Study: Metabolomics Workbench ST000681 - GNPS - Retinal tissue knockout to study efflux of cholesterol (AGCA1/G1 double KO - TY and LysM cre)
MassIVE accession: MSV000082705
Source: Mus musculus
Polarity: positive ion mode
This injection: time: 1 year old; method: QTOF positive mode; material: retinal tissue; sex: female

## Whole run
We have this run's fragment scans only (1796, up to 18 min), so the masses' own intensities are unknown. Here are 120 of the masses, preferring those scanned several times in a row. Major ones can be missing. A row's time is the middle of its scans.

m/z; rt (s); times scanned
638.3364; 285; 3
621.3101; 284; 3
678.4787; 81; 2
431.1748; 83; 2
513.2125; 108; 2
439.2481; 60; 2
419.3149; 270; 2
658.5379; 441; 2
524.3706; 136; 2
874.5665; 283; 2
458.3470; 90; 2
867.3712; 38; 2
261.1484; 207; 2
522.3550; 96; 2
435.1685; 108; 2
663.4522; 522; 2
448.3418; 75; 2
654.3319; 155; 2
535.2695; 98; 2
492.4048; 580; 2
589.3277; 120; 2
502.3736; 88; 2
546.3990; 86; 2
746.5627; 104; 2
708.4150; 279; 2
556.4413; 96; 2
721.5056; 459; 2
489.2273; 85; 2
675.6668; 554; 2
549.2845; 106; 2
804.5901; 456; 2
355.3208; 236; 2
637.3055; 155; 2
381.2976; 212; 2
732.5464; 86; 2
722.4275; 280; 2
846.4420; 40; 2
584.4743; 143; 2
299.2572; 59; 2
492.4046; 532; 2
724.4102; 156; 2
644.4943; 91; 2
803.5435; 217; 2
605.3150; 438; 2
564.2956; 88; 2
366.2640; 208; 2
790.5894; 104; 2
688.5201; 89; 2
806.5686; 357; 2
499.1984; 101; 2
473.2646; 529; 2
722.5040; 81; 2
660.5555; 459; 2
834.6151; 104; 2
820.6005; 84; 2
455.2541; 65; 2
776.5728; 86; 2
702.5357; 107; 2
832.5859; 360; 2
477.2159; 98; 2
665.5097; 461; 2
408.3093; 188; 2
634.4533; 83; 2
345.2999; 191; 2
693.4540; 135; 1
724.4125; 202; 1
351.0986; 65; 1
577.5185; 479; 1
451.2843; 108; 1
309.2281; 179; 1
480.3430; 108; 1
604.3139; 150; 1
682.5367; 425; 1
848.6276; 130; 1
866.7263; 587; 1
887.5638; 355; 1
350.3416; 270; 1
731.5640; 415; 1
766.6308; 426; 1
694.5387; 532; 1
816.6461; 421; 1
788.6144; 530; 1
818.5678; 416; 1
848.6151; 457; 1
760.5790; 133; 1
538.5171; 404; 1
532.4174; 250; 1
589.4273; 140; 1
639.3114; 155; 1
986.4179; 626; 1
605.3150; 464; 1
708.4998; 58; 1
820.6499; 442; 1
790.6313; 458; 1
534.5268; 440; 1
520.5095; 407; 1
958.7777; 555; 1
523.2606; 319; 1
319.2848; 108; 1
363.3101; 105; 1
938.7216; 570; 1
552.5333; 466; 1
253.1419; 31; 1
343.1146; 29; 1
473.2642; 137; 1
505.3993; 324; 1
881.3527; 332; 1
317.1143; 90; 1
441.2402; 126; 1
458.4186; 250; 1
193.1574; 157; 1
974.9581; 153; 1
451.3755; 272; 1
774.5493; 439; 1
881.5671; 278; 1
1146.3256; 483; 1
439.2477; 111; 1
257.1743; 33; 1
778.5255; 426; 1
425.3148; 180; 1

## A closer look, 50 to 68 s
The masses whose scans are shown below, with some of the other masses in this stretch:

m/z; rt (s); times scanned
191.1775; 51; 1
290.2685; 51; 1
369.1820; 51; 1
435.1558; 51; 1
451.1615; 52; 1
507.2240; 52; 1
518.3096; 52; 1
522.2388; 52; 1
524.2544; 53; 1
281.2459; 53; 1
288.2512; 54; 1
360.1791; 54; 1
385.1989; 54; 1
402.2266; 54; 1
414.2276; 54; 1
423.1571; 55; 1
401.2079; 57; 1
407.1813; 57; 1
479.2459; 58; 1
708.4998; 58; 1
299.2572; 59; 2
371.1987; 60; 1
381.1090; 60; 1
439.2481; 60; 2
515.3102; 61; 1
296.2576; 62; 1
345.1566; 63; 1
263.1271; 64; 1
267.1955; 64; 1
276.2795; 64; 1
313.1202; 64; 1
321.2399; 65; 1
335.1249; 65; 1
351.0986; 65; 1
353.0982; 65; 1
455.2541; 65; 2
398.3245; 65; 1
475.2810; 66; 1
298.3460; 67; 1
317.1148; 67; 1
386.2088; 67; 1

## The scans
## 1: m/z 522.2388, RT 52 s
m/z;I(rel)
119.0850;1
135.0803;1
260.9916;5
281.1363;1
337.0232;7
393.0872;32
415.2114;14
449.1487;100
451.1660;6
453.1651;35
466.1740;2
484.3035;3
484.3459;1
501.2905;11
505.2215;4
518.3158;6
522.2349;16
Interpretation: Ranked ion formulas (unconfirmed): C32H32N3O4+ 0.11. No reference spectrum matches.

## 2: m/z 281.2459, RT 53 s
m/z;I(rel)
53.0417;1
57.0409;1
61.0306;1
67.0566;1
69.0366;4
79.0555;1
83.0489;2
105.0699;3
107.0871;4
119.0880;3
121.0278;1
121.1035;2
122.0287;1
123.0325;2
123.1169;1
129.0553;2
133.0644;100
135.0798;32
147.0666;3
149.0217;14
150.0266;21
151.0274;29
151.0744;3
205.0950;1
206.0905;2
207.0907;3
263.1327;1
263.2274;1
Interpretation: Ranked ion formulas (unconfirmed): C18H33O2+ 0.21. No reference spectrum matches.

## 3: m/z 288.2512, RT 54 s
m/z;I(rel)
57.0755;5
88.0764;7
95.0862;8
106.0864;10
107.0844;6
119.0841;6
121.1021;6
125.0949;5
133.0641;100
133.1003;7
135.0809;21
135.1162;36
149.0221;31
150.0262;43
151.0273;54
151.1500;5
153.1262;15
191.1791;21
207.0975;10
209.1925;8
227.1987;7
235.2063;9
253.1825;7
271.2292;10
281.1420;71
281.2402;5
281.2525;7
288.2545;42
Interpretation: Small ions: 88.0764 C4H10NO+. No formula scored well. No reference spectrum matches.

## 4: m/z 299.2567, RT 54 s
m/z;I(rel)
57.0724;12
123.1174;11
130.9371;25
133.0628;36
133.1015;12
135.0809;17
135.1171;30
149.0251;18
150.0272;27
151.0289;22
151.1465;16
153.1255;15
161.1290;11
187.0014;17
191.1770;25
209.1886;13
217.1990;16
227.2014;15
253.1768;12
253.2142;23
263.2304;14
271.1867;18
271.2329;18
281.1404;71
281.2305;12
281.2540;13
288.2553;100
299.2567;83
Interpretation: Tentative composition C18H35O3+. A better scan would help confirm this. Much of the strong signal is not assigned to this ion.

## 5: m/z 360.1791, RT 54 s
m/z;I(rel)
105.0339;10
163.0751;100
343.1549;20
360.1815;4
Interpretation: [M+NH4]+ of C20H22O5; a weak lead is Di(propylene glycol) dibenzoate, CC(COCC(C)OC(=O)c1ccccc1)OC(=O)c1ccccc1 or something close to it. Estimated probability 0.58.
Structure candidates for C20H22O5 [M+NH4]+, most likely first: 0.40 Di(propylene glycol) dibenzoate, CC(COCC(C)OC(=O)c1ccccc1)OC(=O)c1ccccc1; 0.08 3-(3-benzoyloxypropoxy)propyl benzoate, O=C(OCCCOCCCOC(=O)c1ccccc1)c1ccccc1; 0.04 2-(2-benzoyloxypropoxy)propyl benzoate, CC(COC(=O)c1ccccc1)OCC(C)OC(=O)c1ccccc1; 0.03 2-(1-benzoyloxypropan-2-yloxy)propyl benzoate, CC(COC(=O)c1ccccc1)OC(C)COC(=O)c1ccccc1; 0.45 none of these
Assigned peaks: 360.1815: precursor; 343.1549: C20H23O5+; 163.0751: C10H11O2+; 105.0339: C7H5O+

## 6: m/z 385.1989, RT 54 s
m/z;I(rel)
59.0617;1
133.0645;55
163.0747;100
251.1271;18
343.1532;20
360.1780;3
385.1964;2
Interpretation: Ranked ion formulas (unconfirmed): C23H29O5+ 0.23. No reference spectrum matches.

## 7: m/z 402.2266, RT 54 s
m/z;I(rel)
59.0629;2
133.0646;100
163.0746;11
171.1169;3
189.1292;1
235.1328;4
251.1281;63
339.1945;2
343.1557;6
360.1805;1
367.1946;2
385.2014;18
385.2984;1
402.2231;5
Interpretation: Tentative composition C23H32NO5+. Estimated probability 0.67.
Assigned peaks: 402.2231: precursor; 385.2014: C23H29O5+; 251.1281: C14H19O4+; 163.0746: C10H11O2+; 133.0646: C9H9O+

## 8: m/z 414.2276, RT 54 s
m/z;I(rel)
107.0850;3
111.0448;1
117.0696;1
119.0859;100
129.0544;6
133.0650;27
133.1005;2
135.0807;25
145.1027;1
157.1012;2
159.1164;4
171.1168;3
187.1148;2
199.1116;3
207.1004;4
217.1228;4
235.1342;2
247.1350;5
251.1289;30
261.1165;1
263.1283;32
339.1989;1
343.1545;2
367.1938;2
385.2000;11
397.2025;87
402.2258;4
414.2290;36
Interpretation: The ion is C24H32NO5+. Estimated probability 0.99.
Assigned peaks: 414.2290: precursor; 397.2025: C24H29O5+; 385.2000: C23H29O5+; 263.1283: C15H19O4+; 251.1289: C17H17NO+•; 217.1228: C14H17O2+; 207.1004: C12H15O3+; 135.0807: C9H11O+; 133.0650: C9H9O+; 129.0544: C6H9O3+; 119.0859: C9H11+

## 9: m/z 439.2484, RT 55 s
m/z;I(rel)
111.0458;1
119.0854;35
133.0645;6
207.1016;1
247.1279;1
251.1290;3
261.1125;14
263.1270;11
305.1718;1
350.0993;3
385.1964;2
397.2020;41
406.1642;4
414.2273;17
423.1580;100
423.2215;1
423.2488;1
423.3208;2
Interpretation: Mass differences fit C3H6 to 397.2020. Small ions: 119.0854 C9H11+. No formula scored well. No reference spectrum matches.

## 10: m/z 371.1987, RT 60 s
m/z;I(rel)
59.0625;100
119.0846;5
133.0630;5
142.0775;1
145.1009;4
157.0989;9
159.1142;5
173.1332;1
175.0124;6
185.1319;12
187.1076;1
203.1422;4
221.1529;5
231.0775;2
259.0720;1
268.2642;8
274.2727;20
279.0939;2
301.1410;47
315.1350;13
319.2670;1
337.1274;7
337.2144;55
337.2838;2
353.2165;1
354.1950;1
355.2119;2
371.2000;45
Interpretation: Mass differences fit C4H8 to 315.1350. Small ions: 119.0846 C9H11+. No formula scored well. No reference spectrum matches.

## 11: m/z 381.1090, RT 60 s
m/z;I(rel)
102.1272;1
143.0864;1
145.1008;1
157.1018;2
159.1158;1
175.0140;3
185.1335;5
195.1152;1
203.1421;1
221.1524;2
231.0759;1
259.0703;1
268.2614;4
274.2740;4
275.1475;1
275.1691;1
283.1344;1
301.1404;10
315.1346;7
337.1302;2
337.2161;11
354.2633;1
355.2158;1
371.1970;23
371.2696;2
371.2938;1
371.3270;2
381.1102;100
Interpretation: Small ions: 159.1158 C12H15+, 102.1272 C6H16N+. No formula scored well. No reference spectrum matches.

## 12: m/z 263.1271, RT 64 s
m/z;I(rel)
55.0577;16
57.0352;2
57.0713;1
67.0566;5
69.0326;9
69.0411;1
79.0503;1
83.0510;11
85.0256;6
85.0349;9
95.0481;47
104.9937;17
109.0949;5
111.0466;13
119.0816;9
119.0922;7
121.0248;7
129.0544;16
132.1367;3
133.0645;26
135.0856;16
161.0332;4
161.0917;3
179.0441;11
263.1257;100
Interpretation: Tentative composition C15H19O4+.

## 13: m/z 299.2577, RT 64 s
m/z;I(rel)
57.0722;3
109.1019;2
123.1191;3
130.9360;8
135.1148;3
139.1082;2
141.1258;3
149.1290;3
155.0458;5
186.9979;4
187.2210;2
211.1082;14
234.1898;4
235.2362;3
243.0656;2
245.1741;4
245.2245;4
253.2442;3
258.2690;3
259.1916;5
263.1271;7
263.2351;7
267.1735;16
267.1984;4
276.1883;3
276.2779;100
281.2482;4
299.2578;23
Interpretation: Tentative composition C18H35O3+. Much of the strong signal is not assigned to this ion.

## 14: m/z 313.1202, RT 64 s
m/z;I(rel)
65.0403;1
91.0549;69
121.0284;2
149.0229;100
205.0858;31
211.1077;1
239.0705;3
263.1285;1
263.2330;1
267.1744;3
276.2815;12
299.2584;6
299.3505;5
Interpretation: Small ions: 91.0549 C7H7+. Commonly read as 91.0549 (benzyl or tropylium), though other structures fit. Ranked ion formulas (unconfirmed): C15H22O5P+ 0.62. The first would be C15H21O5P as [M+H]+. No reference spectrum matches.

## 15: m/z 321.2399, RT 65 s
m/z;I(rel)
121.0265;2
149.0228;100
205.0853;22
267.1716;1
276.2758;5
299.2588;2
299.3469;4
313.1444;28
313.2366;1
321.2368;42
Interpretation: The ion is C18H34NaO3+. Another ion of the same compound would help confirm this.

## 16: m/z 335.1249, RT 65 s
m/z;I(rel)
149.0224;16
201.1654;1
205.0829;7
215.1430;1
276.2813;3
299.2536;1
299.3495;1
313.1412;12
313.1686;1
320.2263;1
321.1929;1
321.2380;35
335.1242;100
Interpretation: Tentative composition C16H24KO5+. Another ion of the same compound would help confirm this.

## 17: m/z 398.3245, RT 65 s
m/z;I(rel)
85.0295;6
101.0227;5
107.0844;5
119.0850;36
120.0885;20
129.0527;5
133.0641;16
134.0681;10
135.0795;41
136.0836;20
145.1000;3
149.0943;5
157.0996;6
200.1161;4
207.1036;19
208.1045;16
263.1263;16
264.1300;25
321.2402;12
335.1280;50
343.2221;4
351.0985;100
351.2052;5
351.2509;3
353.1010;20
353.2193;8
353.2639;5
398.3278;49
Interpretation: Small ions: 119.0850 C9H11+, 101.0227 C4H5O3+. No formula scored well. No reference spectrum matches.

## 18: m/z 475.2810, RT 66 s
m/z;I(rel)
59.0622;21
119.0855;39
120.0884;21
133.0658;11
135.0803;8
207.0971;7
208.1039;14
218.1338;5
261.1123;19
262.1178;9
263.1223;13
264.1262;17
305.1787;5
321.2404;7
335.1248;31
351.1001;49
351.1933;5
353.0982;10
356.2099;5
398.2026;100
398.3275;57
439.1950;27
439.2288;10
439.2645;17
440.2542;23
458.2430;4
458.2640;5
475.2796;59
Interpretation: Small ions: 135.0803 C9H11O+, 119.0855 C9H11+. No formula scored well. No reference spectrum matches.

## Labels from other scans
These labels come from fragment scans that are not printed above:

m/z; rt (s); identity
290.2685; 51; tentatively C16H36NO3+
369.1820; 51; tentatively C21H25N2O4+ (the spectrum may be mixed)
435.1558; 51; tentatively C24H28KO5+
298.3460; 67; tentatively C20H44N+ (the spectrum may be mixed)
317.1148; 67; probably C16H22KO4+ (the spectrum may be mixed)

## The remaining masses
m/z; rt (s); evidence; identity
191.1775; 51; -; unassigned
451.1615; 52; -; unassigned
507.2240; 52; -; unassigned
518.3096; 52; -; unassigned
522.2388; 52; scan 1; unassigned
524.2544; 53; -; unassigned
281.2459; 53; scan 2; unassigned
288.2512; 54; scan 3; unassigned
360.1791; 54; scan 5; tentatively Di(propylene glycol) dibenzoate or an isomer, C20H22O5 [M+NH4]+, usually a lab contaminant
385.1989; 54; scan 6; unassigned
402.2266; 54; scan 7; tentatively C23H32NO5+
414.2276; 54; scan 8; C24H32NO5+
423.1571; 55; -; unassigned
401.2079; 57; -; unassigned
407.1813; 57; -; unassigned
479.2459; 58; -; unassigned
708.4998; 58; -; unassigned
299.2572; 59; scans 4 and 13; tentatively C18H35O3+ (the spectrum may be mixed)
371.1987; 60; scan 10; unassigned
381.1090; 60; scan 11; unassigned
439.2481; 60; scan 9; unassigned
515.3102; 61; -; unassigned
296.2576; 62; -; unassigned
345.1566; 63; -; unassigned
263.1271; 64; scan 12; tentatively C15H19O4+
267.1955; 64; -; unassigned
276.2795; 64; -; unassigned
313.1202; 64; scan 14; unassigned
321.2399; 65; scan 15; probably C18H34NaO3+
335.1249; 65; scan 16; tentatively C16H24KO5+
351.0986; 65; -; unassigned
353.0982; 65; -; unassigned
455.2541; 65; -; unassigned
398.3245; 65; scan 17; unassigned
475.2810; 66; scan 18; unassigned
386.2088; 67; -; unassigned